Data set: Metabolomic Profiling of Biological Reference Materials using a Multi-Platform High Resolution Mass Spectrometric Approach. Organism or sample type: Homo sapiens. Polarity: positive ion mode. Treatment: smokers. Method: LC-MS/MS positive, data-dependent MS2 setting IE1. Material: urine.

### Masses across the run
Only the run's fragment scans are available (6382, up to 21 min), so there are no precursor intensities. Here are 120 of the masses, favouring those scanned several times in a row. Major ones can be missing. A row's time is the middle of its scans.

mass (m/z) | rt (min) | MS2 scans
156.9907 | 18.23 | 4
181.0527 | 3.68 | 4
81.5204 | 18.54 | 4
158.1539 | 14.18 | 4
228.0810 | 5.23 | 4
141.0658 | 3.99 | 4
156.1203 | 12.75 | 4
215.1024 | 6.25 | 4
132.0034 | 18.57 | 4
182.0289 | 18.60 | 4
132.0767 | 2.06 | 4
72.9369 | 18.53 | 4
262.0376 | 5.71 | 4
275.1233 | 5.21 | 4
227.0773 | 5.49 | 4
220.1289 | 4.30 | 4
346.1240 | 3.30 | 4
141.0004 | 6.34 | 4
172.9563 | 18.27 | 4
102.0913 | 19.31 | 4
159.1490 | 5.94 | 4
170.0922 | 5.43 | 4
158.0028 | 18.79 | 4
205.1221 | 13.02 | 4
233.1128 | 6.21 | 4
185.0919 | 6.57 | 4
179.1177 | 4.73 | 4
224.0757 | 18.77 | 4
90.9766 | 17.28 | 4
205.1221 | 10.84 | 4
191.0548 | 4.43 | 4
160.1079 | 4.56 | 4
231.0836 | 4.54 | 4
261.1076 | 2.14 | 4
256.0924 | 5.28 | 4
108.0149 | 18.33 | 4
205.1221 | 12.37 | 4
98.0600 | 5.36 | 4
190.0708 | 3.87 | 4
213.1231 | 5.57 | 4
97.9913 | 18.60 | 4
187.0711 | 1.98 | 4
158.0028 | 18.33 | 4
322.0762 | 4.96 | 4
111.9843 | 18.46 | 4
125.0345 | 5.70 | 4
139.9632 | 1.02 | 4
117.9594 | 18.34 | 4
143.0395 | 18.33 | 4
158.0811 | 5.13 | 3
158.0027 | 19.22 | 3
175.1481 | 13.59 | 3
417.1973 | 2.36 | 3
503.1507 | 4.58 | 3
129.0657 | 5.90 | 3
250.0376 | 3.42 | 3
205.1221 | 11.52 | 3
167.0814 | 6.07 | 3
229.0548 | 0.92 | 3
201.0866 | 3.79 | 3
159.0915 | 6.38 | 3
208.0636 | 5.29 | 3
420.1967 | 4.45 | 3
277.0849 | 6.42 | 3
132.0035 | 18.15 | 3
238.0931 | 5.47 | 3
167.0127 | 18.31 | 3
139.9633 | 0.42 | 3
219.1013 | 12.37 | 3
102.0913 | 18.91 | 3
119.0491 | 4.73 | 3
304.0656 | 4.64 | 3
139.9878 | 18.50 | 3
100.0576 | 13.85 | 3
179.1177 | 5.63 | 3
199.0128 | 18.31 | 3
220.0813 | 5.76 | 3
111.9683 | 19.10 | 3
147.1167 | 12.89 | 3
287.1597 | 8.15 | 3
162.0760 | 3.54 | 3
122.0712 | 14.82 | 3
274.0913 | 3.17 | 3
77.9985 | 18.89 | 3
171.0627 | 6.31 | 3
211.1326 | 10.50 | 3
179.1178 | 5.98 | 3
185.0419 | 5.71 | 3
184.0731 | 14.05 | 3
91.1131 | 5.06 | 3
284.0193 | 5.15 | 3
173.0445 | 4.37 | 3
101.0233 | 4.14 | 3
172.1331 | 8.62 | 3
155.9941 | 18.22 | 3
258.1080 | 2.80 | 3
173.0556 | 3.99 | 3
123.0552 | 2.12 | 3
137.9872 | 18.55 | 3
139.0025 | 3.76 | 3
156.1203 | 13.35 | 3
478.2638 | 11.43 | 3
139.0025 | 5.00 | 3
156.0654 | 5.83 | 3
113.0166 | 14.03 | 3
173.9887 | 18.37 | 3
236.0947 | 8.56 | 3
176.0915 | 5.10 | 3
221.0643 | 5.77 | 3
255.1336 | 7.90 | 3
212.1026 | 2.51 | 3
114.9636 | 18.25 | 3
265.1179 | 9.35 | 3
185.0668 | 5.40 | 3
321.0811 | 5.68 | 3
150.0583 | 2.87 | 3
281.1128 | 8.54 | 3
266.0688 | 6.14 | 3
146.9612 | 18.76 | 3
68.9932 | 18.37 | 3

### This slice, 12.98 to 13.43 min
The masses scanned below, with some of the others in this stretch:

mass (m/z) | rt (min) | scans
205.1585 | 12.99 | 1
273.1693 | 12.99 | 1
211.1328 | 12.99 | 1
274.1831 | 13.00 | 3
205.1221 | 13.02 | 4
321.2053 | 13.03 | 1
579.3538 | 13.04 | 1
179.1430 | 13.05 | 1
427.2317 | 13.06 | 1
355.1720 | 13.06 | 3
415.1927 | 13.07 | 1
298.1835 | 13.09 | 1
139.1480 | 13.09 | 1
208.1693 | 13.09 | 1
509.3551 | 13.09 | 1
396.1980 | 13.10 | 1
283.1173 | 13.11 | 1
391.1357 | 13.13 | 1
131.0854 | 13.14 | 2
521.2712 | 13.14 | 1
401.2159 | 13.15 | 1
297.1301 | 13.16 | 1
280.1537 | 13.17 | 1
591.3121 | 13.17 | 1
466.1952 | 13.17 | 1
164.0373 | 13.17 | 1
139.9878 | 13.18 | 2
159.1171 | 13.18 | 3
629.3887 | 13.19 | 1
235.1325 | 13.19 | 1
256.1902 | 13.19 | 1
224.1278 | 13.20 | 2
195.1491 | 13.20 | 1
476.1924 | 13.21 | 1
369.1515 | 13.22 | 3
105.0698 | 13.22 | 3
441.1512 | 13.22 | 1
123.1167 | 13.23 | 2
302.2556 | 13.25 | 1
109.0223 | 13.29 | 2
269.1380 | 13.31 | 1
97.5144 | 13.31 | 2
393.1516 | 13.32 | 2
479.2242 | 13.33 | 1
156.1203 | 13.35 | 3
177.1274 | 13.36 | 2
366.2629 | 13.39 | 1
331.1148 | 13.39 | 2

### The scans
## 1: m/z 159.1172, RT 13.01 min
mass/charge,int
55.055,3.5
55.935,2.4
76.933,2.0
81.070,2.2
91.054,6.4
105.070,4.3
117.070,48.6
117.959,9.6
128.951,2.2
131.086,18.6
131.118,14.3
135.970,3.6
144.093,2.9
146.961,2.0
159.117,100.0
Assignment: Best ion formula, uncertain: C12H15+.
Peak assignments: 159.117: C12H15+ precursor; 131.086: C10H11+ (loss of C2H4); 117.070: C9H9+ (loss of C3H6); 105.070: C8H9+ (loss of C4H6); 91.054: C7H7+ (loss of C5H8); 81.070: C6H9+ (loss of C6H6); 55.055: C4H7+

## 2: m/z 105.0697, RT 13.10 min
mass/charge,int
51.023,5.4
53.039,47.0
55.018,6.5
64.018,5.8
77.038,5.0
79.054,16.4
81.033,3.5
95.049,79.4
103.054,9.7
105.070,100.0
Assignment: The ion is C8H9+.

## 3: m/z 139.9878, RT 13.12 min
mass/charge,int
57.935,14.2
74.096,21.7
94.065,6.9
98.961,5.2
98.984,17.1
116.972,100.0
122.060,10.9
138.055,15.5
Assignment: Reads as inorganic or metal-containing ion.

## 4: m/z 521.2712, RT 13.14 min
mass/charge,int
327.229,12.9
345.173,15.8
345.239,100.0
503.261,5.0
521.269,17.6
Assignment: Likely formula C26H42O9 ([M+Na]+, ion C26H42NaO9+).
Peak assignments: 521.269: C26H42NaO9+ precursor; 503.261: C26H40NaO8+ (loss of H2O); 345.239: C20H34NaO3+; 327.229: C20H32NaO2+

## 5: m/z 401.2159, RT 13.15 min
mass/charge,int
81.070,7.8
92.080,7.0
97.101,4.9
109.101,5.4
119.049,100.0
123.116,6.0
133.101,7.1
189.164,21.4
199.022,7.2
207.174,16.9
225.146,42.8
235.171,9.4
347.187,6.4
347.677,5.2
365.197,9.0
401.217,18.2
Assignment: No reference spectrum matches. No formula scored well. Low-mass fragments fit 133.101 C10H13+, 123.116 C9H15+, 109.101 C8H13+, 81.070 C6H9+.

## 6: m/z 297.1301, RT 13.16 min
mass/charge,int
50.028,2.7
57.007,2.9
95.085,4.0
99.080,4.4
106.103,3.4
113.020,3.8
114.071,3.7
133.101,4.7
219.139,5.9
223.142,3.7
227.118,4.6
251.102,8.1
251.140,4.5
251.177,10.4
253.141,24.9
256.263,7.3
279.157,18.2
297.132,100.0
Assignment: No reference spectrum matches. No formula scored well. Losses from the precursor: CO2 to 253.141. Low-mass fragments fit 133.101 C10H13+, 99.080 C6H11O+, 95.085 C7H11+.

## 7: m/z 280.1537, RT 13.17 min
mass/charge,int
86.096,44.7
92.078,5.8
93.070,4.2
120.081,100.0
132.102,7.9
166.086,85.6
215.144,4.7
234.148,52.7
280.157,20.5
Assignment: The ion is C15H22NO4+. Likely class: Carboxylic acids and derivatives.
Peak assignments: 280.157: C15H22NO4+ precursor; 234.148: C14H20NO2+ (loss of CH2O2); 166.086: C9H12NO2+; 132.102: C6H14NO2+; 120.081: C8H10N+; 93.070: C7H9+; 86.096: C5H12N+

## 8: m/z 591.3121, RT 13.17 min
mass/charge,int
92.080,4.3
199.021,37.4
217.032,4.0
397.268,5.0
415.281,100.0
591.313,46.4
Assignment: Likely formula C30H48O10 ([M+Na]+, ion C30H48NaO10+). Likely class: Steroids and steroid derivatives.
Possible structures for C30H48O10 [M+Na]+ (probability): chenodeoxycholoyl-24-O-(beta-glucuronate), CC(CCC(=O)OC1OC(C(=O)O)C(O)C(O)C1O)C1CCC2C3C(O)CC4CC(O)CCC4(C)C3CCC12C (0.18); hyodeoxycholate 6-O-(beta-glucuronate), CC(CCC(=O)O)C1CCC2C3CC(OC4OC(C(=O)O)C(O)C(O)C4O)C4CC(O)CCC4(C)C3CCC12C (0.10); CC(CCC(=O)O)C1CCC2C3C(O)CC4CC(OC5OC(C(=O)O)C(O)C(O)C5O)CCC4(C)C3CCC12C (0.07); deoxycholoyl-24-O-(beta-glucuronate), CC(CCC(=O)OC1OC(C(=O)O)C(O)C(O)C1O)C1CCC2C3CCC4CC(O)CCC4(C)C3CC(O)C12C (0.07); other (0.58)
Peak assignments: 591.313: C30H48NaO10+ precursor; 415.281: C24H40NaO4+; 217.032: C6H10NaO7+; 199.021: C6H8NaO6+

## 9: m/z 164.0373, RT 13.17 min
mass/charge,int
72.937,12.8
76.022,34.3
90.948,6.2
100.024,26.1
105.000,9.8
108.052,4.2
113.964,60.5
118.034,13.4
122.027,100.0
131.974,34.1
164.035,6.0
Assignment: [M+H]+ of C5H9NO3S; a weak lead is N-acetyl-l-cysteine, CC(=O)NC(CS)C(=O)O or something close to it.

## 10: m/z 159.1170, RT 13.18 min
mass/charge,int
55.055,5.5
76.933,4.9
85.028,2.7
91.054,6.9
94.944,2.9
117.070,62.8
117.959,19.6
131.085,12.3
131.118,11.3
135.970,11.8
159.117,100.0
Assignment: Best ion formula, uncertain: C12H15+. May be an in-source fragment.
Peak assignments: 159.117: C12H15+ precursor; 131.085: C10H11+ (loss of C2H4); 117.070: C9H9+ (loss of C3H6); 91.054: C7H7+ (loss of C5H8); 55.055: C4H7+

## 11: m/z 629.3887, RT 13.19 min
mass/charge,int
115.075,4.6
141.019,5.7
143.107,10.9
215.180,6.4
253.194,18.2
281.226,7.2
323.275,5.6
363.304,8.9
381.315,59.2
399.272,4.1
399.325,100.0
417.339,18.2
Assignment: Likely formula C33H56O11 ([M+H]+, ion C33H57O11+).
Peak assignments: 399.325: C27H43O2+; 281.226: C21H29+; 253.194: C19H25+; 215.180: C16H23+; 143.107: C8H15O2+; 141.019: C6H5O4+; 115.075: C6H11O2+

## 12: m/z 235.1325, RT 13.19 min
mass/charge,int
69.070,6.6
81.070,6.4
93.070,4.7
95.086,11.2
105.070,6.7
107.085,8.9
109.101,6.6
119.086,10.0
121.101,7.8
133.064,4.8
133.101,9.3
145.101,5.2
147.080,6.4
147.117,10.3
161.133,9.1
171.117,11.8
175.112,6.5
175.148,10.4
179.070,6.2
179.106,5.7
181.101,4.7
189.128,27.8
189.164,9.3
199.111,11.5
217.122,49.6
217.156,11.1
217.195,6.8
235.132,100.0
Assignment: The ion is C14H19O3+.
Peak assignments: 235.132: C14H19O3+ precursor; 217.122: C14H17O2+ (loss of H2O); 199.111: C14H15O+ (loss of 2 H2O); 189.128: C13H17O+ (loss of CH2O2); 181.101: C14H13+ (loss of 3 H2O); 179.106: C11H15O2+ (loss of C3H4O); 179.070: C10H11O3+ (loss of C4H8); 175.112: C12H15O+ (loss of C2H4O2); 171.117: C13H15+ (loss of CH2O2 + H2O); 161.133: C12H17+ (loss of C2H2O3); 147.117: C11H15+ (loss of C3H4O3); 147.080: C10H11O+ (loss of C4H8O2); 145.101: C11H13+ (loss of C3H6O3); 133.101: C10H13+; 133.064: C9H9O+; 121.101: C9H13+; 119.086: C9H11+; 109.101: C8H13+; 107.085: C8H11+; 105.070: C8H9+; 95.086: C7H11+; 93.070: C7H9+; 81.070: C6H9+; 69.070: C5H9+

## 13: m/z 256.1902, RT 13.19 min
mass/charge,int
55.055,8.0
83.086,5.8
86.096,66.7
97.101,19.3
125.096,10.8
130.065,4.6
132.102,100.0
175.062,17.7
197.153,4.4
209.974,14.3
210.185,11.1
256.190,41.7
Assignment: Likely formula C14H25NO3 ([M+H]+, ion C14H26NO3+).
Peak assignments: 256.190: C14H26NO3+ precursor; 210.185: C13H24NO+ (loss of CH2O2); 197.153: C12H21O2+ (loss of C2H5NO); 132.102: C6H14NO2+; 130.065: C9H8N+; 125.096: C8H13O+; 97.101: C7H13+; 86.096: C5H12N+; 83.086: C6H11+; 55.055: C4H7+

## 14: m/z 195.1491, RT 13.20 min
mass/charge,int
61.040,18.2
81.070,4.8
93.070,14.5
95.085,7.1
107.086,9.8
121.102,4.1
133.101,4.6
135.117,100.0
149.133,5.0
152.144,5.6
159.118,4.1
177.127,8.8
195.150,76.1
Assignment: The ion is C11H19N2O+.
Peak assignments: 195.150: C11H19N2O+ precursor; 152.144: C10H18N+ (loss of HNCO); 135.117: C10H15+ (loss of CH4N2O); 133.101: C10H13+ (loss of CH6N2O); 121.102: C9H13+ (loss of C2H6N2O); 107.086: C8H11+ (loss of C3H8N2O); 95.085: C7H11+; 93.070: C7H9+; 81.070: C6H9+

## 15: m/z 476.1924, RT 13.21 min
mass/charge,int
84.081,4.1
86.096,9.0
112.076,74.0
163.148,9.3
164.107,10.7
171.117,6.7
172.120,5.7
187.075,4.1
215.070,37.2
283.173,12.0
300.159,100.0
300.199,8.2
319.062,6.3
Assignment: Likely formula C24H29NO9 ([M+H]+, ion C24H30NO9+).
Peak assignments: 300.159: C18H22NO3+; 215.070: C13H11O3+; 187.075: C12H11O2+; 171.117: C13H15+; 164.107: C10H14NO+; 163.148: C12H19+; 112.076: C6H10NO+; 86.096: C5H12N+; 84.081: C5H10N+

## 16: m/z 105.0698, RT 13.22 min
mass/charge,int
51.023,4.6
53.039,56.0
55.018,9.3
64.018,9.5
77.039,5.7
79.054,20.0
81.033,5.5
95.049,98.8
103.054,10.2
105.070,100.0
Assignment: The ion is C8H9+.

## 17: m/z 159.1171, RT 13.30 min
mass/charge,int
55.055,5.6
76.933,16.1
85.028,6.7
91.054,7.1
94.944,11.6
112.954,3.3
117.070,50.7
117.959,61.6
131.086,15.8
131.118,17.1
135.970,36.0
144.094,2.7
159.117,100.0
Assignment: The ion is C12H15+.

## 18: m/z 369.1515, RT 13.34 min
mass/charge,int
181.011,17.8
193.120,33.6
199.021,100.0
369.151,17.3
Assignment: Likely formula C16H26O8 ([M+Na]+, ion C16H26NaO8+).
Peak assignments: 369.151: C16H26NaO8+ precursor; 199.021: C6H8NaO6+; 193.120: C10H18NaO2+; 181.011: C6H6NaO5+

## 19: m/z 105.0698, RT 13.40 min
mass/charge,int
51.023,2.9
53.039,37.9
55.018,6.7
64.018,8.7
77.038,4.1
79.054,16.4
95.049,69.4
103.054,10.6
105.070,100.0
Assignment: The ion is C8H9+.

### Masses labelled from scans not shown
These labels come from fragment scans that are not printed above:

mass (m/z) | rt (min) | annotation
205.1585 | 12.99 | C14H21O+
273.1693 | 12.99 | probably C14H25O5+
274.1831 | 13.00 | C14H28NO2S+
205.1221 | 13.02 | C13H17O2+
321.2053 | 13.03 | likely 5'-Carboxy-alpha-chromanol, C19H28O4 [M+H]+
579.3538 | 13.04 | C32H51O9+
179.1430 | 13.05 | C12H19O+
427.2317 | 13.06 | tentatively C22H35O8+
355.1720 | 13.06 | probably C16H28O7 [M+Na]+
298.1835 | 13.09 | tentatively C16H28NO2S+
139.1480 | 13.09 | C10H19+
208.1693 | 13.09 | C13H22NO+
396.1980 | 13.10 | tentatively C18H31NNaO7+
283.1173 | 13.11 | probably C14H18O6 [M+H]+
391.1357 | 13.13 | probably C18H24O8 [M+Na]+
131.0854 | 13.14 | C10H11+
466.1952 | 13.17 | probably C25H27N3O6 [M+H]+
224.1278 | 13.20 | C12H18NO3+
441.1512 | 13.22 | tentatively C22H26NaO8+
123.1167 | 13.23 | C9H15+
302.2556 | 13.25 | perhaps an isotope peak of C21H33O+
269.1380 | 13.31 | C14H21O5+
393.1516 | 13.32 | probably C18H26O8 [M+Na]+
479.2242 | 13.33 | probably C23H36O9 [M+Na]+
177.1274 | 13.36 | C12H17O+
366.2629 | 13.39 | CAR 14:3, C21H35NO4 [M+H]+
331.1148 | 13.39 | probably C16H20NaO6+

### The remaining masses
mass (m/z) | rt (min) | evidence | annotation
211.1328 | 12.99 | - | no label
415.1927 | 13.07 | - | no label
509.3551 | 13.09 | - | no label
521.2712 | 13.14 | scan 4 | probably C26H42O9 [M+Na]+
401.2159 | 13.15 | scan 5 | no label
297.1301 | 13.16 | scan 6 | no label
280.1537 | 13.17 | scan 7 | C15H22NO4+
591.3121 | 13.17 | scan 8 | probably C30H48O10 [M+Na]+
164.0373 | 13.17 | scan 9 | tentatively N-acetyl-l-cysteine or an isomer, C5H9NO3S [M+H]+
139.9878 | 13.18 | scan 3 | probably an inorganic or metal-containing ion
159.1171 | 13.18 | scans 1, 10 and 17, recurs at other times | tentatively C12H15+ (perhaps background, or a peak's tail)
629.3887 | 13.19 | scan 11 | probably C33H56O11 [M+H]+
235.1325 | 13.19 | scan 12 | C14H19O3+
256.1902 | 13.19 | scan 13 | probably C14H25NO3 [M+H]+
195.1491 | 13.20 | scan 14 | C11H19N2O+
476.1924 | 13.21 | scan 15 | probably C24H29NO9 [M+H]+
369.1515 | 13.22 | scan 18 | probably C16H26O8 [M+Na]+
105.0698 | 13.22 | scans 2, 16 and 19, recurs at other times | probably C8H9+ (perhaps background, or a peak's tail)
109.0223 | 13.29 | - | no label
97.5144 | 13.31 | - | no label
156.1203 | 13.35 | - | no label